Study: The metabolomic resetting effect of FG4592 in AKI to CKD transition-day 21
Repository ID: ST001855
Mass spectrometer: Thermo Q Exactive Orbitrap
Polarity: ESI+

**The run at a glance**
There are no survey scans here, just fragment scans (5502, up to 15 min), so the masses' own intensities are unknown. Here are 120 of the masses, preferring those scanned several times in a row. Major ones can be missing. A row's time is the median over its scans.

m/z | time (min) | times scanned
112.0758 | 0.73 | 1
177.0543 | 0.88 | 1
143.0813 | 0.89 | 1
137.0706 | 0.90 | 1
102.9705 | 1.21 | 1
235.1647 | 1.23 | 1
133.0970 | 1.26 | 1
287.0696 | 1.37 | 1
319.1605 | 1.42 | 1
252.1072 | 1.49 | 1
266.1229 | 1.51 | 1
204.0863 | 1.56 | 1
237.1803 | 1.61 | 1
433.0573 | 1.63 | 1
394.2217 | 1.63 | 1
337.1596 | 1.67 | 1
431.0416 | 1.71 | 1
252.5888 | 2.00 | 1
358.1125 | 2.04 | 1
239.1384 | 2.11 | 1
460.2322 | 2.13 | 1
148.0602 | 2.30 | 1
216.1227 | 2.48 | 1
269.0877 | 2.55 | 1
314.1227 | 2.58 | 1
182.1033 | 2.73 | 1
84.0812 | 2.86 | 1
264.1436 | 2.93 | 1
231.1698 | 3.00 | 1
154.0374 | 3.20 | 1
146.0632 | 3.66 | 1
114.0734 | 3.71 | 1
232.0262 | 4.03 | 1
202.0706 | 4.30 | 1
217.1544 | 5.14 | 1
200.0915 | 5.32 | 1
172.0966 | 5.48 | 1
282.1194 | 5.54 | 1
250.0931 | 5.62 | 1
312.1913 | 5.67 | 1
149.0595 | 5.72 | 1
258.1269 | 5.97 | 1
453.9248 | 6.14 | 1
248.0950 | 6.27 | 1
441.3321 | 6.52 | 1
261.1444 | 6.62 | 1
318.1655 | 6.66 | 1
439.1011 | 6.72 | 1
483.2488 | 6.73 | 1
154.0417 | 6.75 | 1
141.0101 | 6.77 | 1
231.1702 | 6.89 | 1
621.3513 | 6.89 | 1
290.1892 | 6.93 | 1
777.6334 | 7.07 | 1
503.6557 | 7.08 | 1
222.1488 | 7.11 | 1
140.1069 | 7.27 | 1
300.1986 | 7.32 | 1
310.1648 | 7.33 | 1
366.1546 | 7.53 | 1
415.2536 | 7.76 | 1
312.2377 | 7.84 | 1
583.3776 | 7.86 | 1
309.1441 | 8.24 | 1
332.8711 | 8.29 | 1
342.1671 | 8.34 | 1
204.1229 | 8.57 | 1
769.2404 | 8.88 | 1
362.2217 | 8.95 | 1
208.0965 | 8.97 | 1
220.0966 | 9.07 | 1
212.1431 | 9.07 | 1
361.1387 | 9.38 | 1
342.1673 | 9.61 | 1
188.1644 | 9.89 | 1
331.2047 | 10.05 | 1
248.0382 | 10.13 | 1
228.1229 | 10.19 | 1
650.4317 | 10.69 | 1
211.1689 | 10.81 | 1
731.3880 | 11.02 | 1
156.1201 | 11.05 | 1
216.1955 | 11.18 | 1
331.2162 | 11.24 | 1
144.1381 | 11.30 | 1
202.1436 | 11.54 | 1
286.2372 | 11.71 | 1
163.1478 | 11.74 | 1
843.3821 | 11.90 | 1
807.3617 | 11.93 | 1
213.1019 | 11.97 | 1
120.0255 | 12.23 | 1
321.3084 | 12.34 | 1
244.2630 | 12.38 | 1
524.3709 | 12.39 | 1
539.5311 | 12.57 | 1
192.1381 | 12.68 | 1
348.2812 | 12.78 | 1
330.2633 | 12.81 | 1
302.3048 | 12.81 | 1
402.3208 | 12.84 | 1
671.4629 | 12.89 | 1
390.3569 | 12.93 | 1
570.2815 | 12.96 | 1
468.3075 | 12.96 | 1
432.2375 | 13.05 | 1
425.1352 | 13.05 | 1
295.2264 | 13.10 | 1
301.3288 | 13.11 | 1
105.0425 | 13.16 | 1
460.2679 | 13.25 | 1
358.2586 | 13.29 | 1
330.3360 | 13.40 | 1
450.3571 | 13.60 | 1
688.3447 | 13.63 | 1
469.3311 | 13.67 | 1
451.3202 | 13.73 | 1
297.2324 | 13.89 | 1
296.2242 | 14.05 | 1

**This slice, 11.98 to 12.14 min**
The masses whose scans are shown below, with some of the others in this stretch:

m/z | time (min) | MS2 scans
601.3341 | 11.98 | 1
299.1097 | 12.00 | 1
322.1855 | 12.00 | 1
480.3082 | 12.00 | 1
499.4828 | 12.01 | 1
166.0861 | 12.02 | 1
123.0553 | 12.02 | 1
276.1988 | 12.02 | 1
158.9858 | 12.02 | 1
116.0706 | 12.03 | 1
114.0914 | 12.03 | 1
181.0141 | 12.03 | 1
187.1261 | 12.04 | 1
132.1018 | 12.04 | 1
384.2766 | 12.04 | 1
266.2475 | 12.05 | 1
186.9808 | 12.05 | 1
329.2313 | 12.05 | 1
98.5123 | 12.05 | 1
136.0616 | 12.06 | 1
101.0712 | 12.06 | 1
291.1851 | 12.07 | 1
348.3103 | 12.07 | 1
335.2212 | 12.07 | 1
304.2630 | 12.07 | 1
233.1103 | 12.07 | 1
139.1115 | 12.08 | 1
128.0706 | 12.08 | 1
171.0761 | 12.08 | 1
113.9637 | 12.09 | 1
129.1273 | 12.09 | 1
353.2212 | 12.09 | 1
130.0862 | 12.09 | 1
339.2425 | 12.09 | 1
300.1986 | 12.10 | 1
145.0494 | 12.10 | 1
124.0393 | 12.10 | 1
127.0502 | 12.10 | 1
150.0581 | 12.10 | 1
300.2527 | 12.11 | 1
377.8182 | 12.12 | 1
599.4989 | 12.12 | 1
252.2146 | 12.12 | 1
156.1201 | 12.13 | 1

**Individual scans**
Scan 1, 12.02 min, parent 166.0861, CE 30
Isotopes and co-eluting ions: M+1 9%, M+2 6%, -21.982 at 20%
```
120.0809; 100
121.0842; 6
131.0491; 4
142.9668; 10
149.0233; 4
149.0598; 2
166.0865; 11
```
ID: Ion formula C9H12NO2+; adduct and structure open. (p = 1.00). Class: Carboxylic acids and derivatives.
Peak formulas, by exact mass:
  166.0865 = C9H12NO2+ (precursor)
  120.0809 = C8H10N+ (loss of CH2O2)

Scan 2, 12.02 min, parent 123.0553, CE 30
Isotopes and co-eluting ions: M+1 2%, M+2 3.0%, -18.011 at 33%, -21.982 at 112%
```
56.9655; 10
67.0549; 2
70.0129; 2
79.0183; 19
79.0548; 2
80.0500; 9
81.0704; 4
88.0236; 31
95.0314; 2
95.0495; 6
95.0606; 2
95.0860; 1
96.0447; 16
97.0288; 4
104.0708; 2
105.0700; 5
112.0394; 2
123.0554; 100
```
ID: Ion formula C6H7N2O+; adduct and structure open.

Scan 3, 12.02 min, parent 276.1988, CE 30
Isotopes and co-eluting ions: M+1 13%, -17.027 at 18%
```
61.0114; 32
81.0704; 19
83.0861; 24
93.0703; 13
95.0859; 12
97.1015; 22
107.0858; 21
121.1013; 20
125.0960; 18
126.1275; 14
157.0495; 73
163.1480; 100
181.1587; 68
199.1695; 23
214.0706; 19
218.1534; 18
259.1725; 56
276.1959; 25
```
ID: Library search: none. No confident formula. Mass differences fit NH3 to 259.1725. By mass alone: 126.1275 C8H16N+, 97.1015 C7H13+, 83.0861 C6H11+.

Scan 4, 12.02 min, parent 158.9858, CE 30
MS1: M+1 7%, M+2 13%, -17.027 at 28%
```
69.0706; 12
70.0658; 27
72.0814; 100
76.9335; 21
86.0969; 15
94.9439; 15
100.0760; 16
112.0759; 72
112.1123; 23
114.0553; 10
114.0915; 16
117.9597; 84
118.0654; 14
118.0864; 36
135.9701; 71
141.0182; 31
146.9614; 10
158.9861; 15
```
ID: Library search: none. No confident formula.

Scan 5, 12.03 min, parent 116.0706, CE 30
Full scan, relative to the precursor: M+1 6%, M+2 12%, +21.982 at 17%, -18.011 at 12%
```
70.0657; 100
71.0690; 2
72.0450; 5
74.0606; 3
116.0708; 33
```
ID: [M+H]+ of C5H9NO2; probably Proline, O=C(O)C1CCCN1 or a near isomer. (p = 0.79). Class: Carboxylic acids and derivatives.
Ranked candidates for C5H9NO2 [M+H]+:
  Proline, O=C(O)C1CCCN1: 0.40
  not listed: 0.60
Peak formulas, by exact mass:
  116.0708 = C5H10NO2+ (precursor)
  72.0450 = C3H6NO+ (loss of C2H4O)
  70.0657 = C4H8N+ (loss of CH2O2)

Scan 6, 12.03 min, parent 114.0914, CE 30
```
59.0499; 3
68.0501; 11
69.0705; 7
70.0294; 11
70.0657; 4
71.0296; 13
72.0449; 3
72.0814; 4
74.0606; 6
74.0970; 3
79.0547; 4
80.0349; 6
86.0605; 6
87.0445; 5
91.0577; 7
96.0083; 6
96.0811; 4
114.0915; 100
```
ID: Likely formula C6H11NO ([M+H]+, ion C6H12NO+). (p = 0.75) The spectrum may be mixed.
Ranked candidates for C6H11NO [M+H]+:
  Caprolactam, OC1=NCCCCC1: 0.15
  2-hydroxyhexanenitrile, CCCCC(O)C#N: 0.06
  not listed: 0.79
Peak formulas, by exact mass:
  114.0915 = C6H12NO+ (precursor)
  96.0811 = C6H10N+ (loss of H2O)
  86.0605 = C4H8NO+ (loss of C2H4)
  79.0547 = C6H7+ (loss of H2O + NH3)
  74.0606 = C3H8NO+ (loss of C3H4)
  72.0814 = C4H10N+ (loss of C2H2O)
  72.0449 = C3H6NO+ (loss of C3H6)
  70.0657 = C4H8N+ (loss of C2H4O)
  70.0294 = C3H4NO+ (loss of C3H8)
  69.0705 = C5H9+ (loss of CH3NO)
  68.0501 = C4H6N+ (loss of C2H6O)
  59.0499 = C3H7O+ (loss of C3H5N)

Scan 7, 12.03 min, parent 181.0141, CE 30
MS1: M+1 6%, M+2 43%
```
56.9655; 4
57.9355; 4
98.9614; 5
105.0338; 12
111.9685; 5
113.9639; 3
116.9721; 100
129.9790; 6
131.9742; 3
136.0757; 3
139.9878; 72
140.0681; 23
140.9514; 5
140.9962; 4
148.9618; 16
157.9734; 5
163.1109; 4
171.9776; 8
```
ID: Reads as inorganic or metal-containing ion. (p = 0.80)

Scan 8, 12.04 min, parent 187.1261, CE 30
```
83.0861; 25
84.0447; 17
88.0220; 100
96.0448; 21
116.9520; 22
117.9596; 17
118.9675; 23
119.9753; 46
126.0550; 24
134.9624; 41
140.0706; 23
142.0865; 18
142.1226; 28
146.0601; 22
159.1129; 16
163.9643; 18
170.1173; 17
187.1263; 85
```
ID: Ion formula probably C9H19N2S+. This spectrum alone may not be enough to confirm it. Much of the strong signal is not assigned to this ion. The spectrum may be mixed.

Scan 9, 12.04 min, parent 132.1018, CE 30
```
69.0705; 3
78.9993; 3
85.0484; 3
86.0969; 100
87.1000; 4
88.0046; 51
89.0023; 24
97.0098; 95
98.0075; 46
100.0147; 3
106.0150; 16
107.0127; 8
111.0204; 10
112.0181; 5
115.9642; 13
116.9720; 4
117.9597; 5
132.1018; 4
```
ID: [M+H]+ of C6H13NO2; a weak lead is Leucine, CC(C)CC(N)C(=O)O or something close to it. Much of the strong signal is not assigned to this ion. The spectrum may be mixed.

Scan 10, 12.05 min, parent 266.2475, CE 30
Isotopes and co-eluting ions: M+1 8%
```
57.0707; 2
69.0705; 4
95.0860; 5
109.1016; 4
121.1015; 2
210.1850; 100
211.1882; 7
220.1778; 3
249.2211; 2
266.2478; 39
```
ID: Ion formula C17H32NO+; adduct and structure open. (p = 0.95).
Peak formulas, by exact mass:
  266.2478 = C17H32NO+ (precursor)
  210.1850 = C13H24NO+ (loss of C4H8)
  109.1016 = C8H13+
  95.0860 = C7H11+
  69.0705 = C5H9+

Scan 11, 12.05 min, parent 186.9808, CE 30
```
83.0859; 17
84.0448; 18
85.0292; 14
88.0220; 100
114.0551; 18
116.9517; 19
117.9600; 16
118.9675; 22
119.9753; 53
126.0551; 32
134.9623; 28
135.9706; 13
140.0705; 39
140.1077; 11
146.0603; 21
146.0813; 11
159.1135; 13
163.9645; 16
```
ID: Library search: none. No confident formula. The spectrum may be mixed.

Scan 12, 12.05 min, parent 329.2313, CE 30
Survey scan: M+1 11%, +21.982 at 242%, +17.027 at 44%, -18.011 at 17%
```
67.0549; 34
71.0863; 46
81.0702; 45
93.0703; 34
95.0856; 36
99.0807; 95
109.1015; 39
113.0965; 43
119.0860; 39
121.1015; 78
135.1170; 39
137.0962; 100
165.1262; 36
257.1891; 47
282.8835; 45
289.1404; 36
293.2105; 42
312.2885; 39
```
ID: A weak lead: FA 18:2;O3, C18H32O5, [M+H]+. (p = 0.52).
Peak formulas, by exact mass:
  293.2105 = C18H29O3+ (loss of 2 H2O)
  137.0962 = C9H13O+
  135.1170 = C10H15+
  121.1015 = C9H13+
  119.0860 = C9H11+
  113.0965 = C7H13O+
  109.1015 = C8H13+
  99.0807 = C6H11O+
  95.0856 = C7H11+
  93.0703 = C7H9+
  81.0702 = C6H9+
  71.0863 = C5H11+
  67.0549 = C5H7+

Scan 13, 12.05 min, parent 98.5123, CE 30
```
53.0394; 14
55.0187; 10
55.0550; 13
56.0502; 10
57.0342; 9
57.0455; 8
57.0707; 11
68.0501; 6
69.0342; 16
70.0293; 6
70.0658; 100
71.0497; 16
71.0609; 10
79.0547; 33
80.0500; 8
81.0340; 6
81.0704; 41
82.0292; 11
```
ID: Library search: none. No confident formula.

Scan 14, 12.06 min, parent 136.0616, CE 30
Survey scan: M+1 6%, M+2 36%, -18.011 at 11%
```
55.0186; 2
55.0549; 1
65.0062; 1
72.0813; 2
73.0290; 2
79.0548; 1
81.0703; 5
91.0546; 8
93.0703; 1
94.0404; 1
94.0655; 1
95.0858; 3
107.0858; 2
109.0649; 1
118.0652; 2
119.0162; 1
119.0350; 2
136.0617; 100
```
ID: Ion formula probably C5H6N5+.

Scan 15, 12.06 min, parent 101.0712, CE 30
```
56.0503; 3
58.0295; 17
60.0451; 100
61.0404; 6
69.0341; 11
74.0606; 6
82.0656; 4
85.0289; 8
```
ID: Ion formula C4H9N2O+; adduct and structure open. (p = 0.99).
Peak formulas, by exact mass:
  74.0606 = C3H8NO+ (loss of HCN)
  60.0451 = C2H6NO+ (loss of C2H3N)
  58.0295 = C2H4NO+ (loss of C2H5N)

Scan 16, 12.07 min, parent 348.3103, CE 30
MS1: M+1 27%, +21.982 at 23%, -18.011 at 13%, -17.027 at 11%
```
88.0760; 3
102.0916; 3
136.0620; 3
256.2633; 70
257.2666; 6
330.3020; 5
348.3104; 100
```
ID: Ion formula C19H42NO4+; adduct and structure open. (p = 0.97).
Ranked candidates for C19H41NO4 [M+H]+:
  CCCCCCCCCCCCN(CCO)CCOCC(O)CO (in silico): 0.13
  not listed: 0.87
Peak formulas, by exact mass:
  348.3104 = C19H42NO4+ (precursor)
  330.3020 = C19H40NO3+ (loss of H2O)
  256.2633 = C16H34NO+ (loss of C3H8O3)
  88.0760 = C4H10NO+

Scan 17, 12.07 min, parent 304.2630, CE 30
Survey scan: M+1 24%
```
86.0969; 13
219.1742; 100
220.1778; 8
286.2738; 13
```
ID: Likely formula C20H33NO ([M+H]+, ion C20H34NO+). (p = 0.98).
Peak formulas, by exact mass:
  219.1742 = C15H23O+ (loss of C5H11N)
  86.0969 = C5H12N+

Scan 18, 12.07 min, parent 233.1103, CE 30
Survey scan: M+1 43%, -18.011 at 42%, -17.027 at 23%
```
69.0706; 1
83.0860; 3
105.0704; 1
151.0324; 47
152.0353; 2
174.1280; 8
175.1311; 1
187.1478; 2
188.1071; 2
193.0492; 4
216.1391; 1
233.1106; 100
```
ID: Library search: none. No confident formula. By mass alone: 174.1280 C12H16N+.

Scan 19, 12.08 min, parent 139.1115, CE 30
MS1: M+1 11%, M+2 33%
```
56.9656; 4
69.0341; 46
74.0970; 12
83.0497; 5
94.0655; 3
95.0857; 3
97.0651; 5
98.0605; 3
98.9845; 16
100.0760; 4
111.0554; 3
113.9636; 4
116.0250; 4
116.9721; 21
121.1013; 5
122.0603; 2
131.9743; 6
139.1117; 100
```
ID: Likely formula C9H14O ([M+H]+, ion C9H15O+). (p = 0.75).
Ranked candidates for C9H14O [M+H]+:
  Isophorone, CC1=CC(=O)CC(C)(C)C1: 0.28
  3,4,5-trimethylcyclohex-2-en-1-one, CC1=CC(=O)CC(C)C1C: 0.06
  5-ethyl-3-methylcyclohex-2-en-1-one, CCC1CC(=O)C=C(C)C1: 0.03
  nona-1,3-dien-1-one, CCCCCC=CC=C=O: 0.03
  not listed: 0.60
Peak formulas, by exact mass:
  139.1117 = C9H15O+ (precursor)
  121.1013 = C9H13+ (loss of H2O)
  97.0651 = C6H9O+ (loss of C3H6)
  95.0857 = C7H11+ (loss of C2H4O)
  83.0497 = C5H7O+ (loss of C4H8)
  69.0341 = C4H5O+ (loss of C5H10)

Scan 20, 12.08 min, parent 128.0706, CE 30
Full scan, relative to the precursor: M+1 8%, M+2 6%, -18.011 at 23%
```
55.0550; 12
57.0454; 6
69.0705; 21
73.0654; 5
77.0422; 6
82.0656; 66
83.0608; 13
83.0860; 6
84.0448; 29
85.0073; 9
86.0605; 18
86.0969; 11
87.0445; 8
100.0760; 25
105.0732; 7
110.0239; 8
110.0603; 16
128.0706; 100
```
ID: Ion formula probably C6H10NO2+. (p = 0.81).
Peak formulas, by exact mass:
  128.0706 = C6H10NO2+ (precursor)
  110.0603 = C6H8NO+ (loss of H2O)
  100.0760 = C5H10NO+ (loss of CO)
  87.0445 = C4H7O2+ (loss of C2H3N)
  86.0605 = C4H8NO+ (loss of C2H2O)
  84.0448 = C4H6NO+ (loss of C2H4O)
  82.0656 = C5H8N+ (loss of CH2O2)
  73.0654 = C4H9O+ (loss of C2HNO)
  69.0705 = C5H9+ (loss of CHNO2)
  55.0550 = C4H7+ (loss of C2H3NO2)

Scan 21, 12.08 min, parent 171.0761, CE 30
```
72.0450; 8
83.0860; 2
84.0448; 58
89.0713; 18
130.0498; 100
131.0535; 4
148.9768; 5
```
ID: Ion formula C7H11N2O3+; adduct and structure open. (p = 1.00). Class: Carboxylic acids and derivatives.
Peak formulas, by exact mass:
  130.0498 = C5H8NO3+ (loss of C2H3N)
  89.0713 = C3H9N2O+ (loss of C4H2O2)
  84.0448 = C4H6NO+ (loss of C3H5NO2)
  72.0450 = C3H6NO+ (loss of C4H5NO2)

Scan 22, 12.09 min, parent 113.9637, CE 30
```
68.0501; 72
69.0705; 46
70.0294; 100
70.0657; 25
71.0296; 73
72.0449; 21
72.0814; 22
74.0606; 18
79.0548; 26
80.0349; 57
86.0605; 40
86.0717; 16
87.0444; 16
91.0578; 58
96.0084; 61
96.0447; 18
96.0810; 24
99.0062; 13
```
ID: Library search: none. No confident formula. The spectrum may be mixed.

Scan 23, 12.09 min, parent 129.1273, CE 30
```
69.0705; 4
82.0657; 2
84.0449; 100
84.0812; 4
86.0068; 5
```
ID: Ion formula probably C8H17O+. Another ion of the same compound would help confirm this. Much of the strong signal is not assigned to this ion. The spectrum may be mixed.

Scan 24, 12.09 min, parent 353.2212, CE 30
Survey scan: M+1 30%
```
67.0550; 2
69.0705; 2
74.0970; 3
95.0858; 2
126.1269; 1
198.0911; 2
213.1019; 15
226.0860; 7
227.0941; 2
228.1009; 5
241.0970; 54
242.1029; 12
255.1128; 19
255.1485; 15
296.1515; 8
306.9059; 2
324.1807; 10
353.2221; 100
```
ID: Ion formula probably C22H29N2O2+. (p = 0.51).
Peak formulas, by exact mass:
  353.2221 = C22H29N2O2+ (precursor)
  296.1515 = C18H20N2O2+•
  255.1128 = C15H15N2O2+ (loss of C7H14)
  241.0970 = C14H13N2O2+
  226.0860 = C14H12NO2+
  213.1019 = C13H13N2O+
  74.0970 = C4H12N+

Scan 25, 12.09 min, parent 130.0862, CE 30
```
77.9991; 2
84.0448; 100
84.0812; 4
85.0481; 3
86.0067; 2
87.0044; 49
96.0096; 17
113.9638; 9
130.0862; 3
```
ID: Ion formula probably C6H12NO2+. This spectrum alone may not be enough to confirm it. (p = 0.84) The spectrum may be mixed.
Ranked candidates for C6H11NO2 [M+H]+:
  Pipecolic acid, O=C(O)C1CCCCN1: 0.47
  not listed: 0.53
Peak formulas, by exact mass:
  130.0862 = C6H12NO2+ (precursor)
  84.0448 = C4H6NO+ (loss of C2H6O)

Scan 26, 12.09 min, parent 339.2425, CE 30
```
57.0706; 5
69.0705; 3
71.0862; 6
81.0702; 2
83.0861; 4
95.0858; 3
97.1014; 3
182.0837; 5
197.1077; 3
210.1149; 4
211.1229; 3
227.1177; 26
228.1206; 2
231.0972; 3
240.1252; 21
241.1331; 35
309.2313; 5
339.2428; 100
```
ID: Ion formula probably C22H31N2O+. (p = 0.81).
Peak formulas, by exact mass:
  339.2428 = C22H31N2O+ (precursor)
  241.1331 = C15H17N2O+ (loss of C7H14)
  240.1252 = C15H16N2O+•
  227.1177 = C14H15N2O+
  211.1229 = C14H15N2+
  210.1149 = C14H14N2+•
  197.1077 = C13H13N2+
  182.0837 = C12H10N2+•
  97.1014 = C7H13+
  95.0858 = C7H11+
  83.0861 = C6H11+
  81.0702 = C6H9+
  71.0862 = C5H11+
  69.0705 = C5H9+
  57.0706 = C4H9+

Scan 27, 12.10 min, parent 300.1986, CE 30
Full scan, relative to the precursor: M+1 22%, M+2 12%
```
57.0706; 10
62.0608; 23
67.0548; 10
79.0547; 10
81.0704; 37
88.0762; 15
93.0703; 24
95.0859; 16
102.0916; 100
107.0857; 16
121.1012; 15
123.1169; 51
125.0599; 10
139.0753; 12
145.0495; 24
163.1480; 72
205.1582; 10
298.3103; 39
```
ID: Ion formula probably C16H30NO2S+. (p = 0.59).
Peak formulas, by exact mass:
  205.1582 = C14H21O+
  163.1480 = C12H19+
  139.0753 = C8H11O2+
  125.0599 = C7H9O2+
  123.1169 = C9H15+
  121.1012 = C9H13+
  107.0857 = C8H11+
  102.0916 = C5H12NO+
  95.0859 = C7H11+
  93.0703 = C7H9+
  88.0762 = C4H10NO+
  81.0704 = C6H9+
  79.0547 = C6H7+
  67.0548 = C5H7+
  62.0608 = C2H8NO+
  57.0706 = C4H9+

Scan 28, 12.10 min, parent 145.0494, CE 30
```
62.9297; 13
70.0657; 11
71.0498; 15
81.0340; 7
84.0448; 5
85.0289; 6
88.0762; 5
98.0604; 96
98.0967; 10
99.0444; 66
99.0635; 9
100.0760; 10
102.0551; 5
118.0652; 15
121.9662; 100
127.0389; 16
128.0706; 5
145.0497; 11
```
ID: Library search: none. No confident formula. Mass differences fit CH2O2 to 99.0444. By mass alone: 127.0389 C6H7O3+, 99.0444 C5H7O2+, 85.0289 C4H5O2+, 81.0340 C5H5O+, 71.0498 C4H7O+. The spectrum may be mixed.

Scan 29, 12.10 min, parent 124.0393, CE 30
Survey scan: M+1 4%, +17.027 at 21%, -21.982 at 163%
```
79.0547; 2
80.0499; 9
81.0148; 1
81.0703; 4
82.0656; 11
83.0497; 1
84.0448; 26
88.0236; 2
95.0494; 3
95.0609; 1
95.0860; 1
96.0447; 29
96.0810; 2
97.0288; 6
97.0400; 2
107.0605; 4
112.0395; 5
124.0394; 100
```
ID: Ion formula C6H6NO2+; adduct and structure open. (p = 1.00).
Peak formulas, by exact mass:
  124.0394 = C6H6NO2+ (precursor)
  97.0288 = C5H5O2+ (loss of HCN)
  96.0447 = C5H6NO+ (loss of CO)
  80.0499 = C5H6N+ (loss of CO2)

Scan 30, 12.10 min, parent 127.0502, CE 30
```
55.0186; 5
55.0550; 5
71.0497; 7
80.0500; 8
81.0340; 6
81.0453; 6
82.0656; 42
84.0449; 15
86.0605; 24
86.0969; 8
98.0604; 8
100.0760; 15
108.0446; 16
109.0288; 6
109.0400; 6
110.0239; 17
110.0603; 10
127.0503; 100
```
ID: Likely formula C5H6N2O2 ([M+H]+, ion C5H7N2O2+). The spectrum may be mixed.

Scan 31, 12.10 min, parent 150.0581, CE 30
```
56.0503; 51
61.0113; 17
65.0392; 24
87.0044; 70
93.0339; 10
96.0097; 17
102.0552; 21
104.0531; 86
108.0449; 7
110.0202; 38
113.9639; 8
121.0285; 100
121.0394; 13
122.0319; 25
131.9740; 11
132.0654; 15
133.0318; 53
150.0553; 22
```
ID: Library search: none. No confident formula. Mass differences fit NH3 to 133.0318, CH2O2 to 104.0531. By mass alone: 102.0552 C4H8NO2+. The spectrum may be mixed.

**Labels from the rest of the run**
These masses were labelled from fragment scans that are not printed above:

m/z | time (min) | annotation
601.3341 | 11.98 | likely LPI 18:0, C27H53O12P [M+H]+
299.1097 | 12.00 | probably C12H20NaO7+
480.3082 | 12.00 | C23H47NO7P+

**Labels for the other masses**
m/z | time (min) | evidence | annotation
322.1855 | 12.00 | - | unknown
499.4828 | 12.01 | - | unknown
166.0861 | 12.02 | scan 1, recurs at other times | C9H12NO2+ (perhaps background, or a peak's tail)
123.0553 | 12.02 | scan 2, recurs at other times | probably C6H7N2O+ (perhaps background, or a peak's tail)
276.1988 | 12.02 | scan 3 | unknown
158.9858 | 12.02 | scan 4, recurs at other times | unknown (perhaps background, or a peak's tail)
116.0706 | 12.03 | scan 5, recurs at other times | likely Proline or an isomer, C5H9NO2 [M+H]+ (perhaps background, or a peak's tail)
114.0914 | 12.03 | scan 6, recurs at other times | probably C6H11NO [M+H]+ (the spectrum may be mixed) (perhaps background, or a peak's tail)
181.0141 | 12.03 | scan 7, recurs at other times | probably an inorganic or metal-containing ion (perhaps background, or a peak's tail)
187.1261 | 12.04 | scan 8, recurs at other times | tentatively C9H19N2S+ (the spectrum may be mixed) (perhaps background, or a peak's tail)
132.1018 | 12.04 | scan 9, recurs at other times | tentatively Leucine or an isomer, C6H13NO2 [M+H]+ (the spectrum may be mixed) (perhaps background, or a peak's tail)
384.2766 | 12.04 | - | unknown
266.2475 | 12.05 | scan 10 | C17H32NO+
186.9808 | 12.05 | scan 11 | unknown
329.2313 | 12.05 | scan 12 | tentatively FA 18:2;O3, C18H32O5 [M+H]+
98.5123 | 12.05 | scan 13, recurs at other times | unknown (perhaps background, or a peak's tail)
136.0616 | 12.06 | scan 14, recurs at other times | tentatively C5H6N5+ (perhaps background, or a peak's tail)
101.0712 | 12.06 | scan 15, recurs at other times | C4H9N2O+ (perhaps background, or a peak's tail)
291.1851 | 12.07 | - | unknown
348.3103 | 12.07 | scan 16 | C19H42NO4+
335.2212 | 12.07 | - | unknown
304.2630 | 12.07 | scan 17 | probably C20H33NO [M+H]+
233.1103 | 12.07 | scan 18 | unknown
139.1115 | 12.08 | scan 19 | probably C9H14O [M+H]+
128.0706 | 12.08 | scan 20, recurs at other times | tentatively C6H10NO2+ (perhaps background, or a peak's tail)
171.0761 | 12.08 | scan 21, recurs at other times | C7H11N2O3+ (perhaps background, or a peak's tail)
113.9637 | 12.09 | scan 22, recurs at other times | unknown (perhaps background, or a peak's tail)
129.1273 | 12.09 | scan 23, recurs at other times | tentatively C8H17O+ (the spectrum may be mixed) (perhaps background, or a peak's tail)
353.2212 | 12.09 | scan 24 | tentatively C22H29N2O2+
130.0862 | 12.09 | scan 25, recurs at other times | tentatively C6H12NO2+ (the spectrum may be mixed) (perhaps background, or a peak's tail)
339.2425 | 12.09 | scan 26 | tentatively C22H31N2O+
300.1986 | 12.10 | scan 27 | tentatively C16H30NO2S+
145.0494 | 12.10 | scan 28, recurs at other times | unknown (perhaps background, or a peak's tail)
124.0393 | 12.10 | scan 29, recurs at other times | C6H6NO2+ (perhaps background, or a peak's tail)
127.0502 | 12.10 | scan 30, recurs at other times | probably C5H6N2O2 [M+H]+ (the spectrum may be mixed) (perhaps background, or a peak's tail)
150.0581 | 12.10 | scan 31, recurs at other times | unknown (perhaps background, or a peak's tail)
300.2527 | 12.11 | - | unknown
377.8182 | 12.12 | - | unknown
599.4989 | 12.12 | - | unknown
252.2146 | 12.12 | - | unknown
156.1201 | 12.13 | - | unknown